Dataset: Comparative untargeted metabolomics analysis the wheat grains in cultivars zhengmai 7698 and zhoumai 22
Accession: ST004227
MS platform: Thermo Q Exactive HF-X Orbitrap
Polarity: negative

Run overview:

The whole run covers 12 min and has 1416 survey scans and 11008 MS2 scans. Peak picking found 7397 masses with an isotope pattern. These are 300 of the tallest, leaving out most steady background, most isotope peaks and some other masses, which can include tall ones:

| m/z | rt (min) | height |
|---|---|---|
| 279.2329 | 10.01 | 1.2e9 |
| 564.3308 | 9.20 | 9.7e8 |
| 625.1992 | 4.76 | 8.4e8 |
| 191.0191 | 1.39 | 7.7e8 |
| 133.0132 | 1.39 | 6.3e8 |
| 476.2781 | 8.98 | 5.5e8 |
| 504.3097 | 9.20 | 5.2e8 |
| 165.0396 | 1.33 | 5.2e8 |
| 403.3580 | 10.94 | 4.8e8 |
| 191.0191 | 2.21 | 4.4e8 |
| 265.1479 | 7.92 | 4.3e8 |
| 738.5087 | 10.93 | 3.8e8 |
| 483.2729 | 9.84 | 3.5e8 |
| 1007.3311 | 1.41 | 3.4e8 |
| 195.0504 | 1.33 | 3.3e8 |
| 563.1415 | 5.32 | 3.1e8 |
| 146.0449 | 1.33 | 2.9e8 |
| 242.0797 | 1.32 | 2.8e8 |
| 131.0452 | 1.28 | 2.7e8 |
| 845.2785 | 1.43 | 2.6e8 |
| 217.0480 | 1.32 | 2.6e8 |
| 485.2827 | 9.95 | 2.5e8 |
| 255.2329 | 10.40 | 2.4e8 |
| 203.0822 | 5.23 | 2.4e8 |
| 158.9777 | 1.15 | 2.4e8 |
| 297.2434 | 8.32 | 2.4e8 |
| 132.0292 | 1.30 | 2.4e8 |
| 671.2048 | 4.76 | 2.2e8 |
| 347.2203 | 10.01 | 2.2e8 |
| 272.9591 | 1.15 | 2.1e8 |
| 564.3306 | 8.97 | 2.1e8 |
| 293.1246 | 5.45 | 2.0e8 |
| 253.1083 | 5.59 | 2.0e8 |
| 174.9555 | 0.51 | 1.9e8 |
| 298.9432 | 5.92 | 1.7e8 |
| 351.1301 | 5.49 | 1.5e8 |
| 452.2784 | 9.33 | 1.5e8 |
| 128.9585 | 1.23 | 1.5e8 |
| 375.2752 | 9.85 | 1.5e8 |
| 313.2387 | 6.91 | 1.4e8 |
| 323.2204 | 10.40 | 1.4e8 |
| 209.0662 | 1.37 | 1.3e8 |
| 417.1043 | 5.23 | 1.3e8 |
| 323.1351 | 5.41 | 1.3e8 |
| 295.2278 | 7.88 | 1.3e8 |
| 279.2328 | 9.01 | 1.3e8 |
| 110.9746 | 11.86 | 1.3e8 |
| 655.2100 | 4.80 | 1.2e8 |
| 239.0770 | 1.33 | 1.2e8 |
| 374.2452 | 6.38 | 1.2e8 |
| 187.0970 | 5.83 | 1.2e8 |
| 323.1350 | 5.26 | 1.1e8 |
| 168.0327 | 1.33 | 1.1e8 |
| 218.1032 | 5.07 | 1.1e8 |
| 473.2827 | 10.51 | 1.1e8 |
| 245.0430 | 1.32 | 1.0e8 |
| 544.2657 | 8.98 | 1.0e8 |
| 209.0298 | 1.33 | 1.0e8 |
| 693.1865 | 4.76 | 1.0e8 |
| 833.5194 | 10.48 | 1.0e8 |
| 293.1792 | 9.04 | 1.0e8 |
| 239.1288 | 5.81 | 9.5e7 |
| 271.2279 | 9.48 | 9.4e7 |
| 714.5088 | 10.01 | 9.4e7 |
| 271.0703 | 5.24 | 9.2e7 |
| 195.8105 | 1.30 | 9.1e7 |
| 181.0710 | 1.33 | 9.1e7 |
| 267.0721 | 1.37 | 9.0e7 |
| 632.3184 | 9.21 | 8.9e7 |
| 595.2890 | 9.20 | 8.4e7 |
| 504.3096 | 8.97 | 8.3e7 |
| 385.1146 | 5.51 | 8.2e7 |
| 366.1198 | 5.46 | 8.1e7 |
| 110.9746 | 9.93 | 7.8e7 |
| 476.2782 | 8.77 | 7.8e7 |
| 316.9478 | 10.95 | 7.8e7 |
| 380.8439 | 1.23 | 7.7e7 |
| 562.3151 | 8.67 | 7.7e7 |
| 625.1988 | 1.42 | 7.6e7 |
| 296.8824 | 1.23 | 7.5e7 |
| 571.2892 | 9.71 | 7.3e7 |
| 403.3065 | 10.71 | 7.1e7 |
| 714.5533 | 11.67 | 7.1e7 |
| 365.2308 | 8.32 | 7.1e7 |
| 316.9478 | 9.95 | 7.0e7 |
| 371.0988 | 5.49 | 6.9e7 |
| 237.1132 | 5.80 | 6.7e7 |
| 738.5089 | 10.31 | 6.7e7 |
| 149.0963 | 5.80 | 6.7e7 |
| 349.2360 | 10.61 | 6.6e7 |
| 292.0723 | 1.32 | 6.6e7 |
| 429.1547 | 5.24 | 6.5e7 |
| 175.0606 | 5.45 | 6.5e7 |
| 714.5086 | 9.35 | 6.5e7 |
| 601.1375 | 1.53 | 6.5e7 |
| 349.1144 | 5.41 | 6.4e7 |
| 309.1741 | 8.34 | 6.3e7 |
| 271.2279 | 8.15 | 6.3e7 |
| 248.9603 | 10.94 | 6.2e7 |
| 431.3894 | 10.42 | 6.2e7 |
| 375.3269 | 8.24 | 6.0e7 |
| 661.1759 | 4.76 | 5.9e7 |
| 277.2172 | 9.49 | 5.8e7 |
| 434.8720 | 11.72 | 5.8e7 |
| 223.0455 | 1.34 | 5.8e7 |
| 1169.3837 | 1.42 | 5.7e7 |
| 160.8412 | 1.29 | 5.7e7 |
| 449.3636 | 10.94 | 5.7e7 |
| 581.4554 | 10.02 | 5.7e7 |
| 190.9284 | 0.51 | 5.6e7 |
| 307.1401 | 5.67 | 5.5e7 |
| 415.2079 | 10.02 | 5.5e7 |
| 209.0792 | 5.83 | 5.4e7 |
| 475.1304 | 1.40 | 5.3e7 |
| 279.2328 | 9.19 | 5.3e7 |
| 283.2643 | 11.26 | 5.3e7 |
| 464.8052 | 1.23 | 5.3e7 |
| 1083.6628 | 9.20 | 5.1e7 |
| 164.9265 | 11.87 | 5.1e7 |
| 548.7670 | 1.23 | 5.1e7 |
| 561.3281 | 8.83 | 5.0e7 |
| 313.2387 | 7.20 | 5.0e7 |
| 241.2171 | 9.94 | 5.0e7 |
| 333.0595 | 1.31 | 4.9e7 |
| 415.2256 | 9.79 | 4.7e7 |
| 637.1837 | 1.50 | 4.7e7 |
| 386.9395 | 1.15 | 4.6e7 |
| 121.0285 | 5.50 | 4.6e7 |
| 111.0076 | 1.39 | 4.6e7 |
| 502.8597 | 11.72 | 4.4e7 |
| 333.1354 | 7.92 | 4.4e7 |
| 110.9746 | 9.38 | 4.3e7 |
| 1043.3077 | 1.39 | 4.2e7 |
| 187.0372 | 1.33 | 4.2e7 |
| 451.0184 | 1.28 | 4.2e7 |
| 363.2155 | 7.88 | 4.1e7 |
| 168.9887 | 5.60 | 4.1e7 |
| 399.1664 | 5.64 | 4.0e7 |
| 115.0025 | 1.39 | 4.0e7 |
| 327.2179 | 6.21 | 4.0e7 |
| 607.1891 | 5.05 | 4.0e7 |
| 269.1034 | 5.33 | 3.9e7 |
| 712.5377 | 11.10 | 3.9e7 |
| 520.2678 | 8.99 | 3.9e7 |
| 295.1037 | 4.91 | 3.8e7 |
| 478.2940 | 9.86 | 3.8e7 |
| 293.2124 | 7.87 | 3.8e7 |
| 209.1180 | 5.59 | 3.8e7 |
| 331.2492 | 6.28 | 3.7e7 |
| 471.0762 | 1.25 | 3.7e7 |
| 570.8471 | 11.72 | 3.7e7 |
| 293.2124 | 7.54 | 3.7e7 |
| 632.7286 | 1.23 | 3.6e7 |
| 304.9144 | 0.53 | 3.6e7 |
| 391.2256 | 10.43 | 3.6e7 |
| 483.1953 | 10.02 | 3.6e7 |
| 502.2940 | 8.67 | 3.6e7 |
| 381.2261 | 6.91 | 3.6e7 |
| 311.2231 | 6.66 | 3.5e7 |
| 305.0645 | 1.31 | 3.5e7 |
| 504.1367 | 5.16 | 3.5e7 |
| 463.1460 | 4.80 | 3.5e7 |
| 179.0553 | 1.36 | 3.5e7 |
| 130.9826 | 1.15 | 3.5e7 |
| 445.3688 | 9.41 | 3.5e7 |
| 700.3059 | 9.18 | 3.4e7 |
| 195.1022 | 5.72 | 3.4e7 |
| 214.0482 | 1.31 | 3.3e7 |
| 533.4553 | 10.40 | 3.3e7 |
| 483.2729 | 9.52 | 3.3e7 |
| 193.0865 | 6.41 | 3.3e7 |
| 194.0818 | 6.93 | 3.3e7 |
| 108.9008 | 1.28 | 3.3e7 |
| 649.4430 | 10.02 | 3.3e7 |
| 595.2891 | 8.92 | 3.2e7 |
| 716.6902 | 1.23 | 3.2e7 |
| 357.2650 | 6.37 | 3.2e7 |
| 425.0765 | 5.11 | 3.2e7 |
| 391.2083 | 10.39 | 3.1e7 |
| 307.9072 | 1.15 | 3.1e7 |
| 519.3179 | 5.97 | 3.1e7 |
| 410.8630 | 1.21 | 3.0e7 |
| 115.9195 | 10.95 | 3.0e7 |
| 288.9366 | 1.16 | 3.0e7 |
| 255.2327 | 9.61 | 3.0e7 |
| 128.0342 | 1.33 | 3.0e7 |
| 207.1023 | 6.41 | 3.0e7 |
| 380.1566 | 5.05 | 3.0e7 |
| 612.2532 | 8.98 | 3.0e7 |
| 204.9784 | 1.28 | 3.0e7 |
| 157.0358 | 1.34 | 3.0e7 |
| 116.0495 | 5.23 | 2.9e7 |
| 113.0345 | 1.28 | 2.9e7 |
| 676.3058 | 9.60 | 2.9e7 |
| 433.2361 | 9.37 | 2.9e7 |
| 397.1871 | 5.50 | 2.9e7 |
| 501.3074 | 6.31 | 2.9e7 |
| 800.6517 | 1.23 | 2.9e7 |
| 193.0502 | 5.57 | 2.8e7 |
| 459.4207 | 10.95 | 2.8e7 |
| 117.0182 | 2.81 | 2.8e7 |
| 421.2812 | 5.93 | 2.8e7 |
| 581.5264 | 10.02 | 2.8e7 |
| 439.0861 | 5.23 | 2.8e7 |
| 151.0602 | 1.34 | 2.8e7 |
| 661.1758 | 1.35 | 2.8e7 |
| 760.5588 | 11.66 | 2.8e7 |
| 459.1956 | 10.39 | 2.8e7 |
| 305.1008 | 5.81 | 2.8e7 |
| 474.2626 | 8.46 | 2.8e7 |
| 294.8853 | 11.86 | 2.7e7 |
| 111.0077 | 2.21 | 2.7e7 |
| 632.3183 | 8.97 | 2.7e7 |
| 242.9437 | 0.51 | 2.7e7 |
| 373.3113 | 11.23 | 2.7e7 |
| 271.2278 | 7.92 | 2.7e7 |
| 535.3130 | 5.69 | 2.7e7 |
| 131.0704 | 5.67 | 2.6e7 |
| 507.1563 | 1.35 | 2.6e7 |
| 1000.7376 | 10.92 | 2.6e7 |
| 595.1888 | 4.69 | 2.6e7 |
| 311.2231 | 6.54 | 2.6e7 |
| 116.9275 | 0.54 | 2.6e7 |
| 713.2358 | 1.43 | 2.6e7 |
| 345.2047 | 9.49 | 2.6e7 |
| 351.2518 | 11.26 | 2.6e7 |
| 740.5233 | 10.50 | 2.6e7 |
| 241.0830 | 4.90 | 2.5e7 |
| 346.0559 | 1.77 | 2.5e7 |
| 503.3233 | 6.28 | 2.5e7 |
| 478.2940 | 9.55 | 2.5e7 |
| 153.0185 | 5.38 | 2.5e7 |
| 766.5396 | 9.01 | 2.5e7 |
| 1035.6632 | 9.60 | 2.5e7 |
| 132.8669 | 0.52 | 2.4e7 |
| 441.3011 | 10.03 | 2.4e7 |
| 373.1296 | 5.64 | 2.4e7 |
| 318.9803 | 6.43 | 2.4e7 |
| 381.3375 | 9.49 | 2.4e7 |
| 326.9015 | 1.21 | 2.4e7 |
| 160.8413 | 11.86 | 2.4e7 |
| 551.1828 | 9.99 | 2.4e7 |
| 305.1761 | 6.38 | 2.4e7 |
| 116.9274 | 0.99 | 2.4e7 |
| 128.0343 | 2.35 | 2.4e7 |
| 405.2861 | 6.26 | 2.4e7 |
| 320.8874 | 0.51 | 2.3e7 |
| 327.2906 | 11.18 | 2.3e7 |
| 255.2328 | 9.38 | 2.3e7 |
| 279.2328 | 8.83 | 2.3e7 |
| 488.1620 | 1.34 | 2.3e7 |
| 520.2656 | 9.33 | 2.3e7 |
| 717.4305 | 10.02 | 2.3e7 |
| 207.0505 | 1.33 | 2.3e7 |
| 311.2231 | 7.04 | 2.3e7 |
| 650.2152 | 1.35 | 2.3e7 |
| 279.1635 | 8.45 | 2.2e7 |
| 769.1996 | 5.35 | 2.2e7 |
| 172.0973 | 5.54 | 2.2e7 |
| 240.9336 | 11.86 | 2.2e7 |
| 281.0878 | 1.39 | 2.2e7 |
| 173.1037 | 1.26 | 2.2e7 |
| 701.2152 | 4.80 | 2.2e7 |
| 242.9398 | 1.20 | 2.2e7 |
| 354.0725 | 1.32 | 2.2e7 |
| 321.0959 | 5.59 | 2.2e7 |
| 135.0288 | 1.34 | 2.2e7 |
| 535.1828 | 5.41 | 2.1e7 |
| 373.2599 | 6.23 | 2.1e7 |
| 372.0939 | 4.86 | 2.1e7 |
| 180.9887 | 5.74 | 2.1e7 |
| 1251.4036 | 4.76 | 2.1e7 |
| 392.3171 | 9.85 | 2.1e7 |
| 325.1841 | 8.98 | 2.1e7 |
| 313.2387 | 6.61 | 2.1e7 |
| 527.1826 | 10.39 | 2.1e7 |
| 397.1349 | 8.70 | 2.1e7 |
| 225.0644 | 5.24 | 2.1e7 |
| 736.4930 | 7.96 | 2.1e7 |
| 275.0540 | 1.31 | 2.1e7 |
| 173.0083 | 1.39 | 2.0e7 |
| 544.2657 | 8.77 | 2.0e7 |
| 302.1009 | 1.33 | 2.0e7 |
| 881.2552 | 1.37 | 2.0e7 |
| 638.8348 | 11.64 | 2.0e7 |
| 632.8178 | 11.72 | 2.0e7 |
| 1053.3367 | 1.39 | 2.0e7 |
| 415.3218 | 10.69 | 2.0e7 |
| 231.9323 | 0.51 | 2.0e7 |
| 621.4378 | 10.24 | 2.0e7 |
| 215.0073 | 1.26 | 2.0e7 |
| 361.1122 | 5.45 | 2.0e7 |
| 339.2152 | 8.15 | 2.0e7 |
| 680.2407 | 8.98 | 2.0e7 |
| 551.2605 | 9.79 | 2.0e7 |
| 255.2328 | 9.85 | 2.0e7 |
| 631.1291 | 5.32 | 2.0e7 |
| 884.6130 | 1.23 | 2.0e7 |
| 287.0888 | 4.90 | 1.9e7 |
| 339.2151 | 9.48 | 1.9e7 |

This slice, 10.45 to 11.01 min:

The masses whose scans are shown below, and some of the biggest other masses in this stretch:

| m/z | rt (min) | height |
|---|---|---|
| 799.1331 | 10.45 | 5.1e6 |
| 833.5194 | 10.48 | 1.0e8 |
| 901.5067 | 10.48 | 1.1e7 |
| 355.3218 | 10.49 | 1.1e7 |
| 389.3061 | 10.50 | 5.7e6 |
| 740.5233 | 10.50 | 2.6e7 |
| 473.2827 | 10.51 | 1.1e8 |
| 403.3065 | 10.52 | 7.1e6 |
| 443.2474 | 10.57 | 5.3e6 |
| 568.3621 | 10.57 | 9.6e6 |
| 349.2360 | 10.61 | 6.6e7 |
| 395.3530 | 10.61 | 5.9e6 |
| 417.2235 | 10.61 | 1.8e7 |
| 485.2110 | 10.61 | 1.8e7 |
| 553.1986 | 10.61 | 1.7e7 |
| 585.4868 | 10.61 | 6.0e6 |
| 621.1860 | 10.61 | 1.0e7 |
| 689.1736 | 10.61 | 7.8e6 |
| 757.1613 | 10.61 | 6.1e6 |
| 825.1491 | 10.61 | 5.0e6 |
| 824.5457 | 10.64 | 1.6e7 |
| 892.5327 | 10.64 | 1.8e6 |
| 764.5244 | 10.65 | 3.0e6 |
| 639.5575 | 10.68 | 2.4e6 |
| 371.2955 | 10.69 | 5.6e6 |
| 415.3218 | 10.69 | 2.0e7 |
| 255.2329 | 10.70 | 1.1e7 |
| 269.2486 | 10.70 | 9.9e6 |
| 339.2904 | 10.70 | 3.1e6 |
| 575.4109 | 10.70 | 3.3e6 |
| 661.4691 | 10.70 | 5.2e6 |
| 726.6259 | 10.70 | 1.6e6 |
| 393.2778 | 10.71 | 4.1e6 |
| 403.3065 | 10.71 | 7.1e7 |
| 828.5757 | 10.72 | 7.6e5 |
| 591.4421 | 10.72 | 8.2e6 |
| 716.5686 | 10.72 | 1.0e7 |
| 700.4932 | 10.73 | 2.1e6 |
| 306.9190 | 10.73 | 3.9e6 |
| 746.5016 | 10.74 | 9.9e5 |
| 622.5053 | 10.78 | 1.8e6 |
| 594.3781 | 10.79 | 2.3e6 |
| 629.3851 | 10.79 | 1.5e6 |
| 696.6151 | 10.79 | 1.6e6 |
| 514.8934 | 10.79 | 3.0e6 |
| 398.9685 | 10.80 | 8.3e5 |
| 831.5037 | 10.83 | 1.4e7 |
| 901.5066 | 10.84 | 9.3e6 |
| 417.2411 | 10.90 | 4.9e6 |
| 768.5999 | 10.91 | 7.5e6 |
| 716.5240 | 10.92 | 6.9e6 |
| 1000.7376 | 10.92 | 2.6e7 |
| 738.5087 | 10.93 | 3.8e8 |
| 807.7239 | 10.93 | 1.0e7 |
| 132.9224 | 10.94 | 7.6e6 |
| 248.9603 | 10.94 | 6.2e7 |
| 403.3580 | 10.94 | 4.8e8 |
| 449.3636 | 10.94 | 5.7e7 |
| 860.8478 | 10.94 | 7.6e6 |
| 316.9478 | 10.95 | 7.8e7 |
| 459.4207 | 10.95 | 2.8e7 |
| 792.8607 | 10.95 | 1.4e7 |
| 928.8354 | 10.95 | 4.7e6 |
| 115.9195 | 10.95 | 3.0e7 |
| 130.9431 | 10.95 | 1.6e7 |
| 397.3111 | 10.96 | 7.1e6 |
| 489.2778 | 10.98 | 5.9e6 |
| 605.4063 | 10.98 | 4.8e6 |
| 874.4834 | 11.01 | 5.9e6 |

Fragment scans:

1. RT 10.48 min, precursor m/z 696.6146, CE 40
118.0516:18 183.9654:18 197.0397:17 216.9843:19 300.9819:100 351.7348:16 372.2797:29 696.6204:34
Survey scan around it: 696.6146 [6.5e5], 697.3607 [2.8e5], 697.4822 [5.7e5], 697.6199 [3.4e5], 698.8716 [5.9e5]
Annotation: Likely inorganic or metal-containing ion.

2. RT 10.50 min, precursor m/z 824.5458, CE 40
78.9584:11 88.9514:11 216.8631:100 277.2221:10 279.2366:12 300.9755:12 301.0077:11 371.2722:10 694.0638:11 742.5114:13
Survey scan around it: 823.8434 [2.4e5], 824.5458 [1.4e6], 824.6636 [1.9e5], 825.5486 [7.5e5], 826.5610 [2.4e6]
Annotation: Tentative composition C45H79NO10P-. Much of the strong signal is not assigned to this ion.

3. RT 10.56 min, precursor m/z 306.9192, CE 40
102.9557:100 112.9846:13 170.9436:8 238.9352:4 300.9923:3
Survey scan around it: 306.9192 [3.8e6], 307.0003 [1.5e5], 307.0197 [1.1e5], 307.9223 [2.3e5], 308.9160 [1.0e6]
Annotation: Likely inorganic or metal-containing ion.

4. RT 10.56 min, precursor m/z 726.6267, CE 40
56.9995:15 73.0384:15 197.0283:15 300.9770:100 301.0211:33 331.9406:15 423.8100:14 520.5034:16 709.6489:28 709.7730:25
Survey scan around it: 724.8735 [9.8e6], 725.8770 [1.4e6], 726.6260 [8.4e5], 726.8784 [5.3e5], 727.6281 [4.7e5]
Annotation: Tentative composition C43H84NO7-. This ion alone may not settle the call. Much of the strong signal is not assigned to this ion. The spectrum may be mixed.

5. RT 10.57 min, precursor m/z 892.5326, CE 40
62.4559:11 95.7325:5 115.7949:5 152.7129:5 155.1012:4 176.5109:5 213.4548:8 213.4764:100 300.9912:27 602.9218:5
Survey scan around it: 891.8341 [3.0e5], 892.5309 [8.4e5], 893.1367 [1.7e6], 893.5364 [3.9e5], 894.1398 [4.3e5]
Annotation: Tentative composition C46H80NNaO12P-. This ion alone may not settle the call. Much of the strong signal is not assigned to this ion. The spectrum may be mixed.

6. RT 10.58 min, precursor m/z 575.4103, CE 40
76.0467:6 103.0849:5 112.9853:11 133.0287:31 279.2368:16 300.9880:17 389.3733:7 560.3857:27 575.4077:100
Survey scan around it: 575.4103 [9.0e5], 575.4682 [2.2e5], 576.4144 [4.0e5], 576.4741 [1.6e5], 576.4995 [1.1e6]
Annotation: Tentative composition C38H55O4-. This scan alone may not settle the call.

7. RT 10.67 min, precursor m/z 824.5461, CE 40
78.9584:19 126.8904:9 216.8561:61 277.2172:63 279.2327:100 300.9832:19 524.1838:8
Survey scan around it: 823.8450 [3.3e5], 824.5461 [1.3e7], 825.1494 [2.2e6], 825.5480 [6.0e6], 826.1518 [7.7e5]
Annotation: Composition C45H79NO10P-; not identified further. This scan alone may not settle the call.

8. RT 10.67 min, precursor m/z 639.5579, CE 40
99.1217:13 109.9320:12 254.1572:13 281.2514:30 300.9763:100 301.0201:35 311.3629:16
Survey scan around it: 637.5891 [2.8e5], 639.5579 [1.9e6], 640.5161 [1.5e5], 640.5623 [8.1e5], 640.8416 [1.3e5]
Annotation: Tentative composition C39H75O6-. This scan alone may not settle the call. Much of the strong signal is not assigned to this ion.

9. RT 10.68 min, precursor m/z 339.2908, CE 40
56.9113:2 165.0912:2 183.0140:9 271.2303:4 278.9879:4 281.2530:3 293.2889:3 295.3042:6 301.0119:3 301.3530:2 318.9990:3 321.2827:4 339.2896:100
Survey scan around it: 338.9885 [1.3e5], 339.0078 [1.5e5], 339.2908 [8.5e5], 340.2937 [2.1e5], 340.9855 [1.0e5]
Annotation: Tentative composition C21H39O3-.

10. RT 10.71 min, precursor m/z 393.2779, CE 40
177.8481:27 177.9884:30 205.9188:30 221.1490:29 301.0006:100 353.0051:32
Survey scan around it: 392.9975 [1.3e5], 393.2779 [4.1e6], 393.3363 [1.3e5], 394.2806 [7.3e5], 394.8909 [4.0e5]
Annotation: Composition C25H38NaO2-; not identified further. This ion alone may not settle the call. Much of the strong signal is not assigned to this ion.

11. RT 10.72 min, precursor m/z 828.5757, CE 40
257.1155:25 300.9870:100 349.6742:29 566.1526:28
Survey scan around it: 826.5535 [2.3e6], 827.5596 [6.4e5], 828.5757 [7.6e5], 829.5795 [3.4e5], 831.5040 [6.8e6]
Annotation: Tentative composition C45H83NO10P-. This scan alone may not settle the call.

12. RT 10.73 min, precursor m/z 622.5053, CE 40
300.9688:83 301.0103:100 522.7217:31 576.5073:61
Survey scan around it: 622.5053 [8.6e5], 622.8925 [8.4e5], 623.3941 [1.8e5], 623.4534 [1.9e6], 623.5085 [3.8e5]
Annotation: Likely inorganic or metal-containing ion.

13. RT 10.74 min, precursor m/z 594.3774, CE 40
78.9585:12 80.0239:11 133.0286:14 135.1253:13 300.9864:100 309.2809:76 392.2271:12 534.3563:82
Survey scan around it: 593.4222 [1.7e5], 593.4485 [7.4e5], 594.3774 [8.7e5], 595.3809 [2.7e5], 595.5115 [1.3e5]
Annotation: Composition C29H57NO9P-; not identified further.

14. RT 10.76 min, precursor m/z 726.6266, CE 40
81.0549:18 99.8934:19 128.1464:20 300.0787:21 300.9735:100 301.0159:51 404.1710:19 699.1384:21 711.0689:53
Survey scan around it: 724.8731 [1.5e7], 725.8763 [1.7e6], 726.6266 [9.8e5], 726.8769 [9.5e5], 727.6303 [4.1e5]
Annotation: Tentative composition C43H84NO7-. This ion alone may not settle the call. Much of the strong signal is not assigned to this ion.

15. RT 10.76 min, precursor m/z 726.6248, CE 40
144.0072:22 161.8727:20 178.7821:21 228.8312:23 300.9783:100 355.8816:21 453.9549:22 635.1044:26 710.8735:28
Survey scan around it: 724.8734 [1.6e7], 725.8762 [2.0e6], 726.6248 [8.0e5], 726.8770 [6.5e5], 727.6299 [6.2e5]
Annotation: Tentative composition C43H84NO7-. This ion alone may not settle the call. Much of the strong signal is not assigned to this ion. The spectrum may be mixed.

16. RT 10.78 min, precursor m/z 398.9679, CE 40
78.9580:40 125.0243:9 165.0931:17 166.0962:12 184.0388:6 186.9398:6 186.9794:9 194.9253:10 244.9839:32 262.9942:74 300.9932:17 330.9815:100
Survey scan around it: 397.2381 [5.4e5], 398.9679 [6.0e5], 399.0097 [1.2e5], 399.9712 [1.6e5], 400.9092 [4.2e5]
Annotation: Likely inorganic or metal-containing ion.

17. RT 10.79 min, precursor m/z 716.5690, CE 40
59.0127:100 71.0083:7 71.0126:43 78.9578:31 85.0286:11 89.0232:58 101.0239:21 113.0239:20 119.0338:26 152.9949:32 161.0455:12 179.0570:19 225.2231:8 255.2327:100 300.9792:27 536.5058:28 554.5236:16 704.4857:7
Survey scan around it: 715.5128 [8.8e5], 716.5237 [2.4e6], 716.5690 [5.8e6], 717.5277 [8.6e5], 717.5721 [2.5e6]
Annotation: Composition C40H78NO9-; not identified further.
Assigned peaks: 59.0127 C2H3O2- | 71.0126 C3H3O2- | 85.0286 C4H5O2- | 89.0232 C3H5O3- | 101.0239 C4H5O3- | 113.0239 C5H5O3- | 119.0338 C4H7O4- | 179.0570 C9H9NO3-•

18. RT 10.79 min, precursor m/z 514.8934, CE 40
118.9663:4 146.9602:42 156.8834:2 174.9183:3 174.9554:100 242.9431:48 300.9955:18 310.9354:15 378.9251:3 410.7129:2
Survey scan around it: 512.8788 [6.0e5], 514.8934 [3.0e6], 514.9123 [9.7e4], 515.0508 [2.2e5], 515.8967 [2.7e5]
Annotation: Likely inorganic or metal-containing ion. This scan alone may not settle the call.

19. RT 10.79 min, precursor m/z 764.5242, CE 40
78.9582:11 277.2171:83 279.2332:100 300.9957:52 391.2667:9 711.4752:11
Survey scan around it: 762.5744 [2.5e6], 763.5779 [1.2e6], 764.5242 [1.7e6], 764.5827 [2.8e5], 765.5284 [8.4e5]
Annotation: Tentative composition C43H75NO8P-. This ion alone may not settle the call.

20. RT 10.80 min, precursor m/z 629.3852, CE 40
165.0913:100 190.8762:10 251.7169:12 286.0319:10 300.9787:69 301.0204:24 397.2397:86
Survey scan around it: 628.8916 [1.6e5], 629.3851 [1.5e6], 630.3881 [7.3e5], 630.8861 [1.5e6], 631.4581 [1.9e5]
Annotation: Candidate ion formulas, none certain: C32H57N2O8S- 0.17.

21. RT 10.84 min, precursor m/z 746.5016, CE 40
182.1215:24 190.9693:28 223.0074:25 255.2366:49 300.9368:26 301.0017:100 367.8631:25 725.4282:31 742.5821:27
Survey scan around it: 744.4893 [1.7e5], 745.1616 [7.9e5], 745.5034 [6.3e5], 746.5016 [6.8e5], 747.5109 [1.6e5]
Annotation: Tentative composition C39H73NO10P-. This ion alone may not settle the call.

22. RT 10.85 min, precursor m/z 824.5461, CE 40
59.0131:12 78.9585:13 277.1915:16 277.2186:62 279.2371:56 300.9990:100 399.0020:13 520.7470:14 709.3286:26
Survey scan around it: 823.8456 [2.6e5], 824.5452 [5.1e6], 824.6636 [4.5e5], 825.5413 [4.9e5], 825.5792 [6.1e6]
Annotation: Composition C45H79NO10P-; not identified further. This scan alone may not settle the call.

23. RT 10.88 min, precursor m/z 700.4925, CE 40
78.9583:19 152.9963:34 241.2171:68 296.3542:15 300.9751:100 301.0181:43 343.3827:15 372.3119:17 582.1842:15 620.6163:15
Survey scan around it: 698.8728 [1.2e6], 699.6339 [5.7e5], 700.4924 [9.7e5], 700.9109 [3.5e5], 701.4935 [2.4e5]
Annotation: Composition C38H71NO8P-; not identified further. Much of the strong signal is not assigned to this ion.

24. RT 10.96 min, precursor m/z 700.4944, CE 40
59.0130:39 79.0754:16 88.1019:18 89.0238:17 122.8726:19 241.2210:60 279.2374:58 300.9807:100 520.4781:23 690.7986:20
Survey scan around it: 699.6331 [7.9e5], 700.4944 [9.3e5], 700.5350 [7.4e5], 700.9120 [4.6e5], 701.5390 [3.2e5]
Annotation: Tentative composition C38H71NO8P-. The spectrum may be mixed.

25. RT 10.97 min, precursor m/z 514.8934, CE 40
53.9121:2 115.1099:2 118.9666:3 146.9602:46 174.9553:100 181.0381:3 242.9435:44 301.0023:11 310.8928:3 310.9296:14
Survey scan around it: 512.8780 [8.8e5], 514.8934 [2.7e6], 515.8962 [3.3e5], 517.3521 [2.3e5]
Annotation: Likely inorganic or metal-containing ion. This scan alone may not settle the call.

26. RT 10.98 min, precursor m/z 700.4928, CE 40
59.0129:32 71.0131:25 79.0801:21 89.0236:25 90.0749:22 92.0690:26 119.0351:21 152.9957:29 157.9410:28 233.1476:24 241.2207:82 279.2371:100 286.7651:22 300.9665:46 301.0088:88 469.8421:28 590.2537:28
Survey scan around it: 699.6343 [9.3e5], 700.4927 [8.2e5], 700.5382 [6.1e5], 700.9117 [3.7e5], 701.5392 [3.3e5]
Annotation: Tentative composition C38H71NO8P-. Much of the strong signal is not assigned to this ion. The spectrum may be mixed.

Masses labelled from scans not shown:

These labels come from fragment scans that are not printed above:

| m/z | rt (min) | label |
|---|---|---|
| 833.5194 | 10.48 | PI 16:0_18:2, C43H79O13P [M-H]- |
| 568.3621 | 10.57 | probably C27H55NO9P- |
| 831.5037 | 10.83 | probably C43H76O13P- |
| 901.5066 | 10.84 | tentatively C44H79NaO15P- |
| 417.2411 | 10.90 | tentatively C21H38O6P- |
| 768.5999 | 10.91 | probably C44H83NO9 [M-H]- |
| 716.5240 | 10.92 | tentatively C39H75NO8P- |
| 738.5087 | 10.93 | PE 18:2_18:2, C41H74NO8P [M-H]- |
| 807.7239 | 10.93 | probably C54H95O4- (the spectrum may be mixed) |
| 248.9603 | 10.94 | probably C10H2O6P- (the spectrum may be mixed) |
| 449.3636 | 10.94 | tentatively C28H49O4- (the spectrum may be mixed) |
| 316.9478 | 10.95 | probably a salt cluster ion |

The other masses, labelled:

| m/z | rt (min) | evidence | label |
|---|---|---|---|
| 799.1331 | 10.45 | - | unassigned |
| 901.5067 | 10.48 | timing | probably [M-H+HCOONa]- of the molecule that gives 833.5194 (PI 16:0_18:2) |
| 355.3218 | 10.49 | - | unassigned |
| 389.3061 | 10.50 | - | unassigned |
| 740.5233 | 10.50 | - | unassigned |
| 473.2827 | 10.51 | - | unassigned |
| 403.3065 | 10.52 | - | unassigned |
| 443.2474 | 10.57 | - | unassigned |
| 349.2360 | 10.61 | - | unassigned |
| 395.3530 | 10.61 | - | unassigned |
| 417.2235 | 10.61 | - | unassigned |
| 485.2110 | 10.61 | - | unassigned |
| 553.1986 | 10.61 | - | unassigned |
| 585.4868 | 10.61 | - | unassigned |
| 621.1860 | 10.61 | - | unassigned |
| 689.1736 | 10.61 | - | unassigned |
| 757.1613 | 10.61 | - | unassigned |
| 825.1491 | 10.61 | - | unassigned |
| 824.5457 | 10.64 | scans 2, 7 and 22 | tentatively C45H79NO10P- (the spectrum may be mixed) |
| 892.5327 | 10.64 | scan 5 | tentatively C46H80NNaO12P- (the spectrum may be mixed) |
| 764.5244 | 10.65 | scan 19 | tentatively C43H75NO8P- |
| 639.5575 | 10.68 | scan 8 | tentatively C39H75O6- (the spectrum may be mixed) |
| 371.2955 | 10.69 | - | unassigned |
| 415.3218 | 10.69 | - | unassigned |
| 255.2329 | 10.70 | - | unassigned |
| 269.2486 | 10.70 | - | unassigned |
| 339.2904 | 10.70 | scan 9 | tentatively C21H39O3- |
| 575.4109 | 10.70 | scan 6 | tentatively C38H55O4- |
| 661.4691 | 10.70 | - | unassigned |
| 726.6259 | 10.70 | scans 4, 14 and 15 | tentatively C43H84NO7- (the spectrum may be mixed) |
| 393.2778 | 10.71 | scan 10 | probably C25H38NaO2- (the spectrum may be mixed) |
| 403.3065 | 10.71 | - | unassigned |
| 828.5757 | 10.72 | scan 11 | tentatively C45H83NO10P- |
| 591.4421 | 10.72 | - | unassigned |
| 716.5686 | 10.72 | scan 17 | C40H78NO9- |
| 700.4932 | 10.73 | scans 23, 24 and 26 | probably C38H71NO8P- (the spectrum may be mixed) |
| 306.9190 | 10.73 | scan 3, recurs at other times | probably an inorganic or metal-containing ion (perhaps background, or a peak's tail) |
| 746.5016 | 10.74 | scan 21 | tentatively C39H73NO10P- |
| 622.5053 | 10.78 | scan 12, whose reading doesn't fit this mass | unassigned |
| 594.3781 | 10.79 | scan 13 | probably C29H57NO9P- |
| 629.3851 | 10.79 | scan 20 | unassigned |
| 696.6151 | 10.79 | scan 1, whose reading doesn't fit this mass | unassigned |
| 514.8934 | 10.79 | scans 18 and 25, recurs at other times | probably an inorganic or metal-containing ion (perhaps background, or a peak's tail) |
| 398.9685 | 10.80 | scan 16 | probably an inorganic or metal-containing ion |
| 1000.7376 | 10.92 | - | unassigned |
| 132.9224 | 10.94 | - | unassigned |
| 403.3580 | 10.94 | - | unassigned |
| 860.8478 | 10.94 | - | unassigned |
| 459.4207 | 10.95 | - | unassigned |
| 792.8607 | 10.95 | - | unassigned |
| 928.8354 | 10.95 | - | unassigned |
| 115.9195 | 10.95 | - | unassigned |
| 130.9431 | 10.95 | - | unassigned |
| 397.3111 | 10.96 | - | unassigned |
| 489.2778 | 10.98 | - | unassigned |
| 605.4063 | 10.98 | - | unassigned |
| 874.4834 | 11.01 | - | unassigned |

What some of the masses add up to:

- At 10.48 min, 2 masses probably come from one molecule, PI 16:0_18:2 (C43H79O13P): 833.5194 [M-H]- and 901.5067 [M-H+HCOONa]-.